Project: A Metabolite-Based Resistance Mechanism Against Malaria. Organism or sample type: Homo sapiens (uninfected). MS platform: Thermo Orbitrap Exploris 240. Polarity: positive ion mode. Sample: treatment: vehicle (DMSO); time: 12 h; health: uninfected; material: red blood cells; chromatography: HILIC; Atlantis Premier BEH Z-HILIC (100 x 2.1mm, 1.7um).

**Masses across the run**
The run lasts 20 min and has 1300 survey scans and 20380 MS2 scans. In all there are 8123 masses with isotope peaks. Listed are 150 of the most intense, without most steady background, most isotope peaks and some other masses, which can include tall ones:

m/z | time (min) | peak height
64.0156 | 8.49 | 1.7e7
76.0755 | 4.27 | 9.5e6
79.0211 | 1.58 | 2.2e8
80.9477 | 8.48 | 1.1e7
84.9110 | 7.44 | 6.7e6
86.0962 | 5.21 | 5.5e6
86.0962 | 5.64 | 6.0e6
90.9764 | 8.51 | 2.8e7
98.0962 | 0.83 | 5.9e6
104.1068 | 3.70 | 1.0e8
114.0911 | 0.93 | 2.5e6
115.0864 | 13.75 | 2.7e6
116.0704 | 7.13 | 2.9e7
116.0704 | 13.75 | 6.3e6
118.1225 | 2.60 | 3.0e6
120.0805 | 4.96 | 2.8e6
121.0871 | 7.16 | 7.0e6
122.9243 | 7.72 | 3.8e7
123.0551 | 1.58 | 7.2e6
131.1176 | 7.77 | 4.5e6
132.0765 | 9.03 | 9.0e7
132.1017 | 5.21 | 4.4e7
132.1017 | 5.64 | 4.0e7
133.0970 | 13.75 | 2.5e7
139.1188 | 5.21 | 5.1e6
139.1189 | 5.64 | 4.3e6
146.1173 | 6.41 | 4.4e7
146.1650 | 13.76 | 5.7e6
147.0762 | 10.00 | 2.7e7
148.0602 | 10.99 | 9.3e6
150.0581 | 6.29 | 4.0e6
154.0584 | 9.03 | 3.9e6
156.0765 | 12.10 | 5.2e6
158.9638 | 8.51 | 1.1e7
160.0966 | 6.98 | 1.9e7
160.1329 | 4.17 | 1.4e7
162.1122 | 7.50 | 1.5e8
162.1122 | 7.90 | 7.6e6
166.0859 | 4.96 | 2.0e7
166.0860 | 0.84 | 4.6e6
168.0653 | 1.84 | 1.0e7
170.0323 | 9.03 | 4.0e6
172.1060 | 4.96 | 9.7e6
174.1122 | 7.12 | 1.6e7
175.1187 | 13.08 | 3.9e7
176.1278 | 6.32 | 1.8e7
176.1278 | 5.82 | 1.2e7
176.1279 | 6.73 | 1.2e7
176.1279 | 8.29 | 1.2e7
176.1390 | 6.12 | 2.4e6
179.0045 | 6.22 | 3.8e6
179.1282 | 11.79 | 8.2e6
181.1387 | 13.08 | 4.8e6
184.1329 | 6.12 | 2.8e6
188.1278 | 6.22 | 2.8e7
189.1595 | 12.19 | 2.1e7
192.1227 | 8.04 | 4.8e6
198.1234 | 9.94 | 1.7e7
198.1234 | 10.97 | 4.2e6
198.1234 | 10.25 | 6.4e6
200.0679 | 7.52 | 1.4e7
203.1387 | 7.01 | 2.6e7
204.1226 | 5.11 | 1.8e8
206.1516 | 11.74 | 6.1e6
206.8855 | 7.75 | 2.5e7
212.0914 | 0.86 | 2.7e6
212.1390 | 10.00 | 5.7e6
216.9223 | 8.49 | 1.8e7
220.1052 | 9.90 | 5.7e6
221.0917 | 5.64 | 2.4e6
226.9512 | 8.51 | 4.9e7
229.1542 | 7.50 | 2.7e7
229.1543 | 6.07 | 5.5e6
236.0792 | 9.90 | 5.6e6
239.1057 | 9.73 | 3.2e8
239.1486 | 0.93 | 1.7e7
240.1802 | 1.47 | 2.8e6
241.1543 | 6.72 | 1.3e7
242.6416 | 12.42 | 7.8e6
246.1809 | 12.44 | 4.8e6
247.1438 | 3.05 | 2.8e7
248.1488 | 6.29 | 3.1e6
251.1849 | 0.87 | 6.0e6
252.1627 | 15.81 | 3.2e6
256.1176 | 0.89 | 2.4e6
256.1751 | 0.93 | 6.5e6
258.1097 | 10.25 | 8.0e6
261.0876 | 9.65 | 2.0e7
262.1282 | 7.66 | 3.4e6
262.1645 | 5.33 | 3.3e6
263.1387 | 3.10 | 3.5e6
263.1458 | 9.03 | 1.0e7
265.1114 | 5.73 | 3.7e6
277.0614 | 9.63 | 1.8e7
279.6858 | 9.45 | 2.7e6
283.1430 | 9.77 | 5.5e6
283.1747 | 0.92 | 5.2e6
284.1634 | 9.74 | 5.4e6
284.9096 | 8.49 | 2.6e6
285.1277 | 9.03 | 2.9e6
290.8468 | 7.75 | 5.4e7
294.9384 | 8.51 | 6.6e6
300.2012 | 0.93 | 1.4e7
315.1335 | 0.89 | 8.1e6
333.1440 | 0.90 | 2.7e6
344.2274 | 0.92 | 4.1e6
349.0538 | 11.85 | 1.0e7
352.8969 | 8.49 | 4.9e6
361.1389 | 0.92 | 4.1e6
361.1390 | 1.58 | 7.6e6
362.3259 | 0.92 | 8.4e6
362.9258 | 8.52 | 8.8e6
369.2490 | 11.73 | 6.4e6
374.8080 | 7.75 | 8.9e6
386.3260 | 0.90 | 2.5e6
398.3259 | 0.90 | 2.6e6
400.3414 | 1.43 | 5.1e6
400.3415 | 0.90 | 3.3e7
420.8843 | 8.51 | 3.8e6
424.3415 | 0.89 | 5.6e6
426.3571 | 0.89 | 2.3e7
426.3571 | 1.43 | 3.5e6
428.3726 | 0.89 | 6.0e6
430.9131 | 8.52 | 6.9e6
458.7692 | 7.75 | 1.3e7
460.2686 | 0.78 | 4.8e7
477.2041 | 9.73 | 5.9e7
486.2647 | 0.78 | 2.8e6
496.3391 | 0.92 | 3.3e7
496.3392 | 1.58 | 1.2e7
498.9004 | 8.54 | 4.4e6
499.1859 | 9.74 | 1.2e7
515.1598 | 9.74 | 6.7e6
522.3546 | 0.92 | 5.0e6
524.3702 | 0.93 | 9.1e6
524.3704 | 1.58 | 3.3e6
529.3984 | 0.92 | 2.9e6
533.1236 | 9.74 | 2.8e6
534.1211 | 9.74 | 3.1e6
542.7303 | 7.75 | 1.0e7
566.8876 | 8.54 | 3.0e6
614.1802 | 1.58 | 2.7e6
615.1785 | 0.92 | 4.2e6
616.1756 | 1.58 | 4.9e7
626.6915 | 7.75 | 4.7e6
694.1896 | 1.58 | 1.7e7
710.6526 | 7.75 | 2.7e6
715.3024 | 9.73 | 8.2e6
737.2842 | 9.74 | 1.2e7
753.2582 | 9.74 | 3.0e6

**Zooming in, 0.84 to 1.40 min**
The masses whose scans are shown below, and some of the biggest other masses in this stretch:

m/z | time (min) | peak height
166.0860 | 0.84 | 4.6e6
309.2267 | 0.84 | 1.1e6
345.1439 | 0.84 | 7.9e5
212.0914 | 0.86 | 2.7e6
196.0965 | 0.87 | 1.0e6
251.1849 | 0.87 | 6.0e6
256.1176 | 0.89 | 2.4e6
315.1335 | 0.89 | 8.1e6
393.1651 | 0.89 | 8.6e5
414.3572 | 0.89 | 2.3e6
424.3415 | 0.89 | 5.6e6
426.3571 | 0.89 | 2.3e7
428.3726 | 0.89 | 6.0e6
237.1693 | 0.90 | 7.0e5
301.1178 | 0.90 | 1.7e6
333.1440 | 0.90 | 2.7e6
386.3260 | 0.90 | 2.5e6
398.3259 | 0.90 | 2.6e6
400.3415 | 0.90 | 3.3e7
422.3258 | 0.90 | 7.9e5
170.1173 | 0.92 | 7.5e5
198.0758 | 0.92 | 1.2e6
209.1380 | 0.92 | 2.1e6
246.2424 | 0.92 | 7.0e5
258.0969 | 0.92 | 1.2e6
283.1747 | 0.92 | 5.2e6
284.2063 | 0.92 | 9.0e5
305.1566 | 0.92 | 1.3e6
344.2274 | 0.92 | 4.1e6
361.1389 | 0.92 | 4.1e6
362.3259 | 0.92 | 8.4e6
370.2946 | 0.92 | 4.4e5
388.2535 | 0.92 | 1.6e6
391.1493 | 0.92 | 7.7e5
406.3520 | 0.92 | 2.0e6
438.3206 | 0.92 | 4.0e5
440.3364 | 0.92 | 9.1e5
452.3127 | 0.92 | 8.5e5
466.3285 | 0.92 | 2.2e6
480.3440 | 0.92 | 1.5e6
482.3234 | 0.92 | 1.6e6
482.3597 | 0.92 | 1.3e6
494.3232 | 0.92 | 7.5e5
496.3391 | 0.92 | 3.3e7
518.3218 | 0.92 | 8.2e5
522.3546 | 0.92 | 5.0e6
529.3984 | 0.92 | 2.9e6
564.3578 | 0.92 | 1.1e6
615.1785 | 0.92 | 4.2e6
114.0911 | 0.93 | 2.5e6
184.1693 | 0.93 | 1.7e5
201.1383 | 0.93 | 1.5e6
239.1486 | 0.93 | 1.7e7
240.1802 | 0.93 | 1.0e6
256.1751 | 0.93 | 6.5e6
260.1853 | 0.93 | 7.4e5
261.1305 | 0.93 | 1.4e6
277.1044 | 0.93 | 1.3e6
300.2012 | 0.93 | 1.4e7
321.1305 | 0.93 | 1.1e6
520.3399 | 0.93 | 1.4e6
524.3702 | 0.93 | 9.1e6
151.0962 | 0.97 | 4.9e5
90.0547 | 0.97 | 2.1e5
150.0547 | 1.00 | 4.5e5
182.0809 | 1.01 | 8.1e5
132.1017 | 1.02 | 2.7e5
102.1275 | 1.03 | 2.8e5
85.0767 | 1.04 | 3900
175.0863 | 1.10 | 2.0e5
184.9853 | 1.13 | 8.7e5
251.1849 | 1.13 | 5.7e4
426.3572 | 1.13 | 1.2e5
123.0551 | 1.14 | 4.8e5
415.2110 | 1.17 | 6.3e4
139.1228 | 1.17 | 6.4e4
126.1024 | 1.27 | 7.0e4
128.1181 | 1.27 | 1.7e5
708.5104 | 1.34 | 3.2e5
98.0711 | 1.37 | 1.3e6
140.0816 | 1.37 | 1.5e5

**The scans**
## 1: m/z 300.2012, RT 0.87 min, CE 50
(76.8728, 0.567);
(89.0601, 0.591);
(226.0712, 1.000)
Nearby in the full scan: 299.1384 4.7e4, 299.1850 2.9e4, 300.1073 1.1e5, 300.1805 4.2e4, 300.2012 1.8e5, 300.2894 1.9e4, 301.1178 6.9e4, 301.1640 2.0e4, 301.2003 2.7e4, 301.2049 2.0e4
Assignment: Ion formula C12H30NO7+; adduct and structure open. This ion alone may not settle the call. Much of the strong signal is not assigned to this ion. The spectrum may be mixed.

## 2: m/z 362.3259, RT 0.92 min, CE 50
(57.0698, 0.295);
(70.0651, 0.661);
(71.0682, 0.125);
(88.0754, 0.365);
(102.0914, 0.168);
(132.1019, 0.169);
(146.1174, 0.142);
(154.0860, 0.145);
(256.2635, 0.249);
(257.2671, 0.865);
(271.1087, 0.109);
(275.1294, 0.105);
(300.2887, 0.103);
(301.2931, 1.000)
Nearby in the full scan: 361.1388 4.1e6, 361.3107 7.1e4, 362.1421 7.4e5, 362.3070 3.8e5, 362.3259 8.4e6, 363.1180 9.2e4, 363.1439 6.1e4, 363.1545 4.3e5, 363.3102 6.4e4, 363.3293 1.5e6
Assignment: Likely formula C20H44NO4 ([M]+, ion C20H44NO4+).

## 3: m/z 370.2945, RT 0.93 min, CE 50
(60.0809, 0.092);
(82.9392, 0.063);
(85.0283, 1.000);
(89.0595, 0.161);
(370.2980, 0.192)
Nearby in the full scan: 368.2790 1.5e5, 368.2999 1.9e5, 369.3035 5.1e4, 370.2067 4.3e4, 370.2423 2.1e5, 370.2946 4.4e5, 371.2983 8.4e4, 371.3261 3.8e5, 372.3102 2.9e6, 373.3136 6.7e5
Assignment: Ion formula C21H40NO4+; adduct and structure open. Likely class: Fatty Acyls.
Peak assignments:
  m/z 370.2980 C21H40NO4+ precursor
  m/z 85.0283 C4H5O2+
  m/z 60.0809 C3H10N+

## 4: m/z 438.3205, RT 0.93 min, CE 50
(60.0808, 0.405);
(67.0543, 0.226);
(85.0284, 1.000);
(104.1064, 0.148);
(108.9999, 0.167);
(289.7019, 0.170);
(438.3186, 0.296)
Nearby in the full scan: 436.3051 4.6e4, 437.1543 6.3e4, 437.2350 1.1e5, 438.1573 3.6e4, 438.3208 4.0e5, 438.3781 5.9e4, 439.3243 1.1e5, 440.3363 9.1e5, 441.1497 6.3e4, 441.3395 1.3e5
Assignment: Fragments are those of a acylcarnitine. Mass fits CAR 18:3;O, C25H43NO5, as [M+H]+.
Peak assignments:
  m/z 438.3186 C25H44NO5+ precursor
  m/z 104.1064 C5H14NO+
  m/z 85.0284 C4H5O2+
  m/z 67.0543 C5H7+
  m/z 60.0808 C3H10N+

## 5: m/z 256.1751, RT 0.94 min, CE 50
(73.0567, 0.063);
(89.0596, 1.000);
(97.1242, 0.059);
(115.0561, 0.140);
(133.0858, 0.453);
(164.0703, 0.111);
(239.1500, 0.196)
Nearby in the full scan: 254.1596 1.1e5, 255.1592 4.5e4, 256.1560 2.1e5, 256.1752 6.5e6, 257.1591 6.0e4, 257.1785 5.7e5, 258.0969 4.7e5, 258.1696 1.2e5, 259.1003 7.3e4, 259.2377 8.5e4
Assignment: [M+NH4]+ of C10H22O6, probably pentaethylene glycol, OCCOCCOCCOCCOCCO. Likely class: Organooxygen compounds.
Chance of each structure for C10H22O6 [M+NH4]+:
  pentaethylene glycol, OCCOCCOCCOCCOCCO: 0.88
  not listed: 0.12
Peak assignments:
  m/z 133.0858 C6H13O3+ from *CCOCCOCCO
  m/z 89.0596 C4H9O2+ from *CCOCCO

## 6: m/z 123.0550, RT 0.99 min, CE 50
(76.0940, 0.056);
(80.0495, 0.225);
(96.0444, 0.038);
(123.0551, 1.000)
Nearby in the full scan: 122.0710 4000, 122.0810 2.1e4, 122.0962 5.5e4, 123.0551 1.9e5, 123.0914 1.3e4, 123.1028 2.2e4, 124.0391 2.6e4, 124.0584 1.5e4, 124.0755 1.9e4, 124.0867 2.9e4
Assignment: Tentatively Nicotinamide, NC(=O)c1cccnc1 (C6H6N2O, [M+H]+).
Chance of each structure for C6H6N2O [M+H]+:
  Nicotinamide, NC(=O)c1cccnc1: 0.60
  Isonicotinamide, NC(=O)c1ccncc1: 0.14
  not listed: 0.26
Peak assignments:
  m/z 123.0551 C6H7N2O+ precursor
  m/z 96.0444 C5H6NO+
  m/z 80.0495 C5H6N+

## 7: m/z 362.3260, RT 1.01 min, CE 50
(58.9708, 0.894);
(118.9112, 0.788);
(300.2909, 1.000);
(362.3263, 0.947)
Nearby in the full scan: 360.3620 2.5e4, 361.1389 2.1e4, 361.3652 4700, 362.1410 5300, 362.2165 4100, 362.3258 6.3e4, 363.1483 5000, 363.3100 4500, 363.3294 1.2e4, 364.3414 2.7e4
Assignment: Ion formula C20H44NO4+; adduct and structure open.

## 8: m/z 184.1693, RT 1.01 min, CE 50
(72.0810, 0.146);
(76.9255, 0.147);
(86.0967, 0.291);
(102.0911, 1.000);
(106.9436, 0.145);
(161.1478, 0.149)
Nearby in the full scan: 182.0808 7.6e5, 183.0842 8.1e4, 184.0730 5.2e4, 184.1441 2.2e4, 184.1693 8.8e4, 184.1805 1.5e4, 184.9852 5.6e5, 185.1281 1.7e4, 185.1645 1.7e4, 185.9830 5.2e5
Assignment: Ion formula C11H22NO+; adduct and structure open.
Peak assignments:
  m/z 102.0911 C5H12NO+
  m/z 86.0967 C5H12N+
  m/z 72.0810 C4H10N+

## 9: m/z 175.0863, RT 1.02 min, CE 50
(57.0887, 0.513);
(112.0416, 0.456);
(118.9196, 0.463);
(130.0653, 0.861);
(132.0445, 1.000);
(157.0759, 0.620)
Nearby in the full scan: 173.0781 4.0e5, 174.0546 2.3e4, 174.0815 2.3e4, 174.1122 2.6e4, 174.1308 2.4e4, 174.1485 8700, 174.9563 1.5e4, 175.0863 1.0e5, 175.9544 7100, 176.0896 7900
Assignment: Tentative composition C10H11N2O+.
Peak assignments:
  m/z 157.0759 C10H9N2+
  m/z 132.0445 C8H6NO+
  m/z 130.0653 C9H8N+

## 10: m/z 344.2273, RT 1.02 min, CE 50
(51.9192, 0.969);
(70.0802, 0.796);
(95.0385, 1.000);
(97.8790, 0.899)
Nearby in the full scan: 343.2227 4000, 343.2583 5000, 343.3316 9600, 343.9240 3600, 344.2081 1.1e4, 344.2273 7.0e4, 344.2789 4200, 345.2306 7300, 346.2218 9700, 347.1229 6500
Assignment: Tentative composition C14H34NO8+. A better scan would help confirm this. Much of the strong signal is not assigned to this ion.

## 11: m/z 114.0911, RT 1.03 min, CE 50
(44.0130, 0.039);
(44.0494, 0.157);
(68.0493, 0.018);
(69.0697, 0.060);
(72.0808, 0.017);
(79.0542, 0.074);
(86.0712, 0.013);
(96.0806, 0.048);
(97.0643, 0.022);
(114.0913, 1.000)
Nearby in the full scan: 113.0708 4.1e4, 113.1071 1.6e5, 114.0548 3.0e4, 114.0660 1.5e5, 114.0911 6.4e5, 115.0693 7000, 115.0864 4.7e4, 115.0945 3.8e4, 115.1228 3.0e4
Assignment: [M+H]+ of C6H11NO, probably Caprolactam, OC1=NCCCCC1. Likely class: Lactams.
Chance of each structure for C6H11NO [M+H]+:
  Caprolactam, OC1=NCCCCC1: 0.78
  Cyclohexanone oxime, ON=C1CCCCC1: 0.09
  not listed: 0.13
Peak assignments:
  m/z 114.0913 C6H12NO+ precursor
  m/z 97.0643 C6H9O+
  m/z 96.0806 C6H10N+
  m/z 79.0542 C6H7+
  m/z 72.0808 C4H10N+
  m/z 69.0697 C5H9+
  m/z 68.0493 C4H6N+
  m/z 44.0494 C2H6N+
  m/z 44.0130 CH2NO+

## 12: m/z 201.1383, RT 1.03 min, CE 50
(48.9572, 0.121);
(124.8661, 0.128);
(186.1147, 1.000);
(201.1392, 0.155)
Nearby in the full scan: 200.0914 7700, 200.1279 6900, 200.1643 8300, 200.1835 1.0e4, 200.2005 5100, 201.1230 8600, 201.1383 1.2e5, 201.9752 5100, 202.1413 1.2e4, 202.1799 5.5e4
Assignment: Likely formula C13H16N2 ([M+H]+, ion C13H17N2+).
Chance of each structure for C13H16N2 [M+H]+:
  CC1=CC(C)=NC1=Cc1[nH]c(C)cc1C: 0.10
  not listed: 0.90
Peak assignments:
  m/z 201.1392 C13H17N2+ precursor
  m/z 186.1147 C12H14N2+•

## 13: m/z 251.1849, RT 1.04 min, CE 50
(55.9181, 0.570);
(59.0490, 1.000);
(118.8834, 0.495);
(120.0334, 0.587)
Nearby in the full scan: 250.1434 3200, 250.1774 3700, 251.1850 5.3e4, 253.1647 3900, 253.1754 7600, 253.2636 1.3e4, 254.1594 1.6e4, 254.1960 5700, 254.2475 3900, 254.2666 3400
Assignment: Tentative composition C12H27O5+. Much of the strong signal is not assigned to this ion.

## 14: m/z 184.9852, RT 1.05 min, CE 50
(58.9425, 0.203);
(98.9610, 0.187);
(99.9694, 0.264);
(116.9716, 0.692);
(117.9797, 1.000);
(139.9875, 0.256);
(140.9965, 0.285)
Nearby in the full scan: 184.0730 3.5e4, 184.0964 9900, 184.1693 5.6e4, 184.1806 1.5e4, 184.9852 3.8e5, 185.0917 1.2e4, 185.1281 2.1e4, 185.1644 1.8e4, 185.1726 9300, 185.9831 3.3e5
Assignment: Likely inorganic or metal-containing ion.

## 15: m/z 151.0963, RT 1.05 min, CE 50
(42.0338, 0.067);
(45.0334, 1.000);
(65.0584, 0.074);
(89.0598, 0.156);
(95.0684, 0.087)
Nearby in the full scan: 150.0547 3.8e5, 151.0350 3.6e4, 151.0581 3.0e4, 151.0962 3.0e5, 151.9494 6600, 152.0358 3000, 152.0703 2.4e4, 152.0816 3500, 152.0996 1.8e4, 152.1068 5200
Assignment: Tentatively Triethylene glycol, OCCOCCOCCO (C6H14O4, [M+H]+).
Chance of each structure for C6H14O4 [M+H]+:
  Triethylene glycol, OCCOCCOCCO: 0.55
  not listed: 0.45
Peak assignments:
  m/z 89.0598 C4H9O2+
  m/z 45.0334 C2H5O+

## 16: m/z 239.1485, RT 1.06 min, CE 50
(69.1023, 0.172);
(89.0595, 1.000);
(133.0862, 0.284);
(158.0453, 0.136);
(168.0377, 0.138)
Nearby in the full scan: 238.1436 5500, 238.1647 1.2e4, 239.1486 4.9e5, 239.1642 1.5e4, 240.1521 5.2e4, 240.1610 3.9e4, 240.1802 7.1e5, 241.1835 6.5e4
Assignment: Elutes with scan 5, and the two masses fit one molecule, C10H22O6, as [M+NH4]+ there and [M+H]+ here. Tentatively pentaethylene glycol, OCCOCCOCCOCCOCCO (C10H22O6, [M+H]+).
Chance of each structure for C10H22O6 [M+H]+:
  pentaethylene glycol, OCCOCCOCCOCCOCCO: 0.59
  not listed: 0.41
Peak assignments:
  m/z 133.0862 C6H13O3+
  m/z 89.0595 C4H9O2+

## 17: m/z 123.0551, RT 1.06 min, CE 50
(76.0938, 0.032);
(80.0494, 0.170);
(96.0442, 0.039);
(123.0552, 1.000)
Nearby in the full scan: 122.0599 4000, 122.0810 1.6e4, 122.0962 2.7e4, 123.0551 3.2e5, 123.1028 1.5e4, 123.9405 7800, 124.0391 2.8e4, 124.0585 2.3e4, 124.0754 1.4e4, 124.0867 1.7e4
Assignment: Tentatively Nicotinamide, NC(=O)c1cccnc1 (C6H6N2O, [M+H]+).
Chance of each structure for C6H6N2O [M+H]+:
  Nicotinamide, NC(=O)c1cccnc1: 0.51
  Isonicotinamide, NC(=O)c1ccncc1: 0.14
  not listed: 0.35
Peak assignments:
  m/z 123.0552 C6H7N2O+ precursor
  m/z 96.0442 C5H6NO+
  m/z 80.0494 C5H6N+

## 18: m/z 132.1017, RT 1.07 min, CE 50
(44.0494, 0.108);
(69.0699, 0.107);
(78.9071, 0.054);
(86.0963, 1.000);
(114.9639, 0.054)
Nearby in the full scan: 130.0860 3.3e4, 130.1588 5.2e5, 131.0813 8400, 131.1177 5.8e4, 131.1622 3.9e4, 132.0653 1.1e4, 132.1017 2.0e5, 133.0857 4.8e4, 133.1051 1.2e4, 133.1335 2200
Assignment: Likely formula C6H13NO2 ([M+H]+, ion C6H14NO2+). Likely class: Carboxylic acids and derivatives.
Peak assignments:
  m/z 86.0963 C5H12N+
  m/z 69.0699 C5H9+
  m/z 44.0494 C2H6N+

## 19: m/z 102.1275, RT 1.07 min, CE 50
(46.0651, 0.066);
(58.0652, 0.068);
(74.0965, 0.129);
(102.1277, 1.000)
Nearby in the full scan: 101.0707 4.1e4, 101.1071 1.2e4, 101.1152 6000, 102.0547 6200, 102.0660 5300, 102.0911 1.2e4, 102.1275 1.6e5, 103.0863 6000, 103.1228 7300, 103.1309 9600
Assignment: [M+H]+ of C6H15N; a weak lead is Triethylamine, CCN(CC)CC or something close to it. Likely class: Organonitrogen compounds.
Chance of each structure for C6H15N [M+H]+:
  Triethylamine, CCN(CC)CC: 0.48
  not listed: 0.52
Peak assignments:
  m/z 102.1277 C6H16N+ precursor
  m/z 74.0965 C4H12N+
  m/z 58.0652 C3H8N+
  m/z 46.0651 C2H8N+

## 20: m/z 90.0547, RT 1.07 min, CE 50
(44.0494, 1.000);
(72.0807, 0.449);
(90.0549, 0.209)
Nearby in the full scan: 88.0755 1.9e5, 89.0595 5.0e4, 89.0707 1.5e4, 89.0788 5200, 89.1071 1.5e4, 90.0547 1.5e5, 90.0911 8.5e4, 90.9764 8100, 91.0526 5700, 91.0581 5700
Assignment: Tentatively Alanine, CC(N)C(=O)O (C3H7NO2, [M+H]+).
Chance of each structure for C3H7NO2 [M+H]+:
  Alanine, CC(N)C(=O)O: 0.51
  Sarcosine, CNCC(=O)O: 0.13
  not listed: 0.36
Peak assignments:
  m/z 90.0549 C3H8NO2+ precursor
  m/z 44.0494 C2H6N+

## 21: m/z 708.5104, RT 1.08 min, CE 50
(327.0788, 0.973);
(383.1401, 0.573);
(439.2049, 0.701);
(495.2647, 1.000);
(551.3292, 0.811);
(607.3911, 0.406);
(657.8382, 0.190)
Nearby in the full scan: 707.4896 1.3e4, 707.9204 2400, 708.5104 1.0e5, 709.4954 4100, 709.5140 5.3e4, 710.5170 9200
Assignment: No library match. Ranked ion formulas (unconfirmed): C44H71NO4P+ 0.34.

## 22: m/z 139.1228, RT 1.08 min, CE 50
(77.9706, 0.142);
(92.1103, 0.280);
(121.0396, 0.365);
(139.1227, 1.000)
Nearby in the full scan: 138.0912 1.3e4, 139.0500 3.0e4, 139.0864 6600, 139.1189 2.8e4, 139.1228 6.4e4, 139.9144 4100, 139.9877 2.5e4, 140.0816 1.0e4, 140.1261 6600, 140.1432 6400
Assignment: Tentative composition C8H15N2+. The spectrum may be mixed.

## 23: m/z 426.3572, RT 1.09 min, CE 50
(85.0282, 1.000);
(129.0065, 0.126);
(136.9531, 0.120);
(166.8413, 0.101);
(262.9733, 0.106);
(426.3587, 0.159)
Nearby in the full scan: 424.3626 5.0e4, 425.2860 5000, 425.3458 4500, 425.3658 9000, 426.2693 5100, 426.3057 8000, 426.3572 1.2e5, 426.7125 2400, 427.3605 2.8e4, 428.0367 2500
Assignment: Tentative composition C25H48NO4+.
Peak assignments:
  m/z 426.3587 C25H48NO4+ precursor
  m/z 85.0282 C4H5O2+

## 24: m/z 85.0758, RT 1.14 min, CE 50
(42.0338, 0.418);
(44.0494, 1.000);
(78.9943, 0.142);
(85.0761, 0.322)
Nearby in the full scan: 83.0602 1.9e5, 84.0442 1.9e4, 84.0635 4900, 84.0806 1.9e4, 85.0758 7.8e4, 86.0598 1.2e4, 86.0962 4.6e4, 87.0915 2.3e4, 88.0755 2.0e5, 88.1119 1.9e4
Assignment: Ion formula C4H9N2+; adduct and structure open.
Peak assignments:
  m/z 85.0761 C4H9N2+ precursor
  m/z 44.0494 C2H6N+
  m/z 42.0338 C2H4N+

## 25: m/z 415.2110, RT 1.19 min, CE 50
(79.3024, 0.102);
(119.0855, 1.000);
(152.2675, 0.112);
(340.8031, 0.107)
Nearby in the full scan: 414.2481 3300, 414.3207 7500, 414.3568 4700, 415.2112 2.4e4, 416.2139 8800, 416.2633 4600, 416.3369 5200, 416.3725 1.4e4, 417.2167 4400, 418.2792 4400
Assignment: Ion formula C24H31O6+; adduct and structure open. A better scan would help confirm this.
Peak assignments:
  m/z 119.0855 C9H11+

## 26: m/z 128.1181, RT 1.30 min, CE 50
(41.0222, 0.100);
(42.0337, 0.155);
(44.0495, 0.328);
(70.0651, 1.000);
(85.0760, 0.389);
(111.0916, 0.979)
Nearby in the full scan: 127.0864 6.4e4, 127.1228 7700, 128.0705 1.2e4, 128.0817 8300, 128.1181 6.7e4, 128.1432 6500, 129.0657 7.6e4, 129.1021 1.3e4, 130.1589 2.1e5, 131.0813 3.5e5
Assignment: Likely formula C6H13N3 ([M+H]+, ion C6H14N3+).
Peak assignments:
  m/z 111.0916 C6H11N2+
  m/z 85.0760 C4H9N2+
  m/z 70.0651 C4H8N+
  m/z 44.0495 C2H6N+
  m/z 42.0337 C2H4N+

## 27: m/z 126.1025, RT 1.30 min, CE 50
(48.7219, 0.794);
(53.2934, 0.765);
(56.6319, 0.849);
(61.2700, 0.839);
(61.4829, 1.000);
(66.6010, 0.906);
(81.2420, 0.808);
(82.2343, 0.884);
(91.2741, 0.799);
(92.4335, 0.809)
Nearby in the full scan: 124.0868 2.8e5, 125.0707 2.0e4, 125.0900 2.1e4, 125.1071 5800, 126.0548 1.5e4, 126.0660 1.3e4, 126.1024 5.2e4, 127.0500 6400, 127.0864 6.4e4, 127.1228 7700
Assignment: Ion formula C6H12N3+; adduct and structure open. A better scan would help confirm this. Much of the strong signal is not assigned to this ion.

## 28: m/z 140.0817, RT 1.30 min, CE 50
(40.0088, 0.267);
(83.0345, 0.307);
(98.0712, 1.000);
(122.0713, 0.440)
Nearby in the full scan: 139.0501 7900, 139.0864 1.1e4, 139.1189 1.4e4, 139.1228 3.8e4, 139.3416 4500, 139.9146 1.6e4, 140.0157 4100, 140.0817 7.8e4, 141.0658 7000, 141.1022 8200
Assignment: Likely formula C6H9N3O ([M+H]+, ion C6H10N3O+).
Chance of each structure for C6H9N3O [M+H]+:
  4-Amino-5-hydroxymethyl-2-methylpyrimidine, Cc1ncc(CO)c(=N)[nH]1: 0.35
  not listed: 0.65
Peak assignments:
  m/z 122.0713 C6H8N3+
  m/z 98.0712 C4H8N3+

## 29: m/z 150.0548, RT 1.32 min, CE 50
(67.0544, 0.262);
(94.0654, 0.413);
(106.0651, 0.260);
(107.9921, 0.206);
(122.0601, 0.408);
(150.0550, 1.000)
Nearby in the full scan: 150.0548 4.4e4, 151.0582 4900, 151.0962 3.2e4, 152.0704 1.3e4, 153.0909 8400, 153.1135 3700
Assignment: Ion formula C8H8NO2+; adduct and structure open.
Peak assignments:
  m/z 150.0550 C8H8NO2+ precursor
  m/z 122.0601 C7H8NO+
  m/z 106.0651 C7H8N+
  m/z 94.0654 C6H8N+
  m/z 67.0544 C5H7+

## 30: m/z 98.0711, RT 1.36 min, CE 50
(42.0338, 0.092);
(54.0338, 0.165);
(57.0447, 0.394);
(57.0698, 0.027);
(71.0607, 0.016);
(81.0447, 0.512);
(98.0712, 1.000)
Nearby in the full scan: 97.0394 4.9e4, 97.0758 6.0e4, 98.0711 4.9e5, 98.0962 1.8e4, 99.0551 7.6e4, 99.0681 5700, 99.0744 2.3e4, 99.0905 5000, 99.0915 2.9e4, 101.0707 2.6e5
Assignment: Ion formula C4H8N3+; adduct and structure open.
Peak assignments:
  m/z 98.0712 C4H8N3+ precursor
  m/z 81.0447 C4H5N2+
  m/z 57.0447 C2H5N2+
  m/z 54.0338 C3H4N+
  m/z 42.0338 C2H4N+

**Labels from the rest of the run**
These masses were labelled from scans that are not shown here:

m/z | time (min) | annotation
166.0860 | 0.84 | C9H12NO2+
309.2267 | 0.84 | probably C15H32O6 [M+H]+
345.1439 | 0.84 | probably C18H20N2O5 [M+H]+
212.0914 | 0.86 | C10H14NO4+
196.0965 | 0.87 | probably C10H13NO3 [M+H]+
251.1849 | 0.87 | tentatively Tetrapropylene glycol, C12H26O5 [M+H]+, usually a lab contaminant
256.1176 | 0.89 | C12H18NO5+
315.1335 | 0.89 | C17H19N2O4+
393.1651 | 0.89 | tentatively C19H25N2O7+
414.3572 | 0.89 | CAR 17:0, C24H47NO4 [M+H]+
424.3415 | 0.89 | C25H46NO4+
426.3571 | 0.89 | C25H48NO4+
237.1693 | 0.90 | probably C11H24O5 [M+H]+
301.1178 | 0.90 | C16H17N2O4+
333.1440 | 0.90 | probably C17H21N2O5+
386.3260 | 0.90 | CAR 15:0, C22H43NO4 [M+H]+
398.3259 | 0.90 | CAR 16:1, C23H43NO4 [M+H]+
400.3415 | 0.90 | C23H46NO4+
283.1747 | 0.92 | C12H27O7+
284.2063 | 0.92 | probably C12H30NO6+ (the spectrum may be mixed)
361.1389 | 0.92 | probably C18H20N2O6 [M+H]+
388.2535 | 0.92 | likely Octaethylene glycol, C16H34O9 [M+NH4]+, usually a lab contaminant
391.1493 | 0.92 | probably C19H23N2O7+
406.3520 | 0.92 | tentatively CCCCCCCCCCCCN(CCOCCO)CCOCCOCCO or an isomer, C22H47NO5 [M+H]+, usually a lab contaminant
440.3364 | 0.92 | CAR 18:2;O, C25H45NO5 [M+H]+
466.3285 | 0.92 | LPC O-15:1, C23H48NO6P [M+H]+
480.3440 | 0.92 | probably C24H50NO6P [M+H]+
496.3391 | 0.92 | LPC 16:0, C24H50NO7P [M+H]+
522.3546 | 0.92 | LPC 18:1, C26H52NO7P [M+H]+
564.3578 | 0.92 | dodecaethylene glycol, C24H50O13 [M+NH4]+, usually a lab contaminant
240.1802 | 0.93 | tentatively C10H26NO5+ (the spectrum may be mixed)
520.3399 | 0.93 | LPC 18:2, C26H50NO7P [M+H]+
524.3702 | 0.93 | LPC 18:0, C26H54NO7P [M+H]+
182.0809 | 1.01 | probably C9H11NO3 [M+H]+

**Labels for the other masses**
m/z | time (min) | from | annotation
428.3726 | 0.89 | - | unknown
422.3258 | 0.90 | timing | probably [M+H-H2O]+ of the molecule that gives 440.3364 (CAR 18:2;O)
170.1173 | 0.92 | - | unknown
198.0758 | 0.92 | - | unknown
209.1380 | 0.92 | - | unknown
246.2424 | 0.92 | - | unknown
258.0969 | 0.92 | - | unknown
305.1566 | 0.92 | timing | probably [M+Na]+ of the molecule that gives 300.2012 (C12H26O7), in a PEG-type series, so probably a contaminant
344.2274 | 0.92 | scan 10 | tentatively C14H34NO8+ (the spectrum may be mixed), in a PEG-type series, so probably a contaminant
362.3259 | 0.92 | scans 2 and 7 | probably C20H44NO4 [M]+
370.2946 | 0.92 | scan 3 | C21H40NO4+
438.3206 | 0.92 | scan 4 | CAR 18:3;O, C25H43NO5 [M+H]+
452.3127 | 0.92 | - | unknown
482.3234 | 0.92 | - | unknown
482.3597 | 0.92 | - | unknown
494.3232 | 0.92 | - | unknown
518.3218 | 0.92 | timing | probably [M+Na]+ of the molecule that gives 496.3391 (LPC 16:0)
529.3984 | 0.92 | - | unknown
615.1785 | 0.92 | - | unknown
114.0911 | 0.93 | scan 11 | likely Caprolactam, C6H11NO [M+H]+, usually a lab contaminant
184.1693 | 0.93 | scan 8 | C11H22NO+
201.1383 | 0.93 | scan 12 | probably C13H16N2 [M+H]+
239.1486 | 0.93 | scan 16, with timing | probably [M+H]+ of the molecule that gives 256.1751 (likely pentaethylene glycol), usually a lab contaminant
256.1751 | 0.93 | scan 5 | likely pentaethylene glycol, C10H22O6 [M+NH4]+, usually a lab contaminant
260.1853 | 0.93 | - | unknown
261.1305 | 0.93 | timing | probably [M+Na]+ of the molecule that gives 256.1751 (likely pentaethylene glycol), usually a lab contaminant
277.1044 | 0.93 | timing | probably [M+K]+ of the molecule that gives 256.1751 (likely pentaethylene glycol), usually a lab contaminant
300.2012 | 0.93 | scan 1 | probably C12H30NO7+ (the spectrum may be mixed), which with 305.1566 and 321.1305 fits [M+NH4]+ of C12H26O7, in a PEG-type series, so probably a contaminant
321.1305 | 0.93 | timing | probably [M+K]+ of the molecule that gives 300.2012 (C12H26O7), in a PEG-type series, so probably a contaminant
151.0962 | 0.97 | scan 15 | tentatively Triethylene glycol, C6H14O4 [M+H]+, usually a lab contaminant
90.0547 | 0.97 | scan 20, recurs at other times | tentatively Alanine, C3H7NO2 [M+H]+ (perhaps background, or a peak's tail)
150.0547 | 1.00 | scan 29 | C8H8NO2+
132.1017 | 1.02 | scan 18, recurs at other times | probably C6H13NO2 [M+H]+ (perhaps background, or a peak's tail)
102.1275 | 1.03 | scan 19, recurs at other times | tentatively Triethylamine or an isomer, C6H15N [M+H]+, usually a lab contaminant (perhaps background, or a peak's tail)
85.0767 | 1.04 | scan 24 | C4H9N2+
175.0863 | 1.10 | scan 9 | tentatively C10H11N2O+
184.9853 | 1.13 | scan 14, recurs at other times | probably an inorganic or metal-containing ion (perhaps background, or a peak's tail)
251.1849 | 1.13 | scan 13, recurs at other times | tentatively C12H27O5+ (the spectrum may be mixed) (perhaps background, or a peak's tail)
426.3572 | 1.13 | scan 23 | tentatively C25H48NO4+
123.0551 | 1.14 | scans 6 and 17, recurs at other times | tentatively Nicotinamide, C6H6N2O [M+H]+ (perhaps background, or a peak's tail)
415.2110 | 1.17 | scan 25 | probably C24H31O6+
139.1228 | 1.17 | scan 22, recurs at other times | tentatively C8H15N2+ (the spectrum may be mixed) (perhaps background, or a peak's tail)
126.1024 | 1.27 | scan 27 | probably C6H12N3+ (the spectrum may be mixed)
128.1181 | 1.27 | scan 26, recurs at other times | probably C6H13N3 [M+H]+ (perhaps background, or a peak's tail)
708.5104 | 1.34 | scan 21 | unknown
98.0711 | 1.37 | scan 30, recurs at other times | C4H8N3+ (perhaps background, or a peak's tail)
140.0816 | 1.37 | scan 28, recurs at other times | probably C6H9N3O [M+H]+ (perhaps background, or a peak's tail)

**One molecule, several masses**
- At 0.92 min, 2 masses probably come from one molecule, LPC 16:0 (C24H50NO7P): 496.3391 [M+H]+ and 518.3218 [M+Na]+.
- At 0.92 min, 2 masses probably come from one molecule, CAR 18:2;O (C25H45NO5): 440.3364 [M+H]+ and 422.3258 [M+H-H2O]+.
- At 0.93 min, 4 masses probably come from one molecule, likely pentaethylene glycol (C10H22O6), usually a lab contaminant: 256.1751 [M+NH4]+, 239.1486 [M+H]+, 261.1305 [M+Na]+ and 277.1044 [M+K]+.
- At 0.93 min, 3 masses probably come from one molecule, C12H26O7, in a PEG-type series, so probably a contaminant: 300.2012 [M+NH4]+, 305.1566 [M+Na]+ and 321.1305 [M+K]+.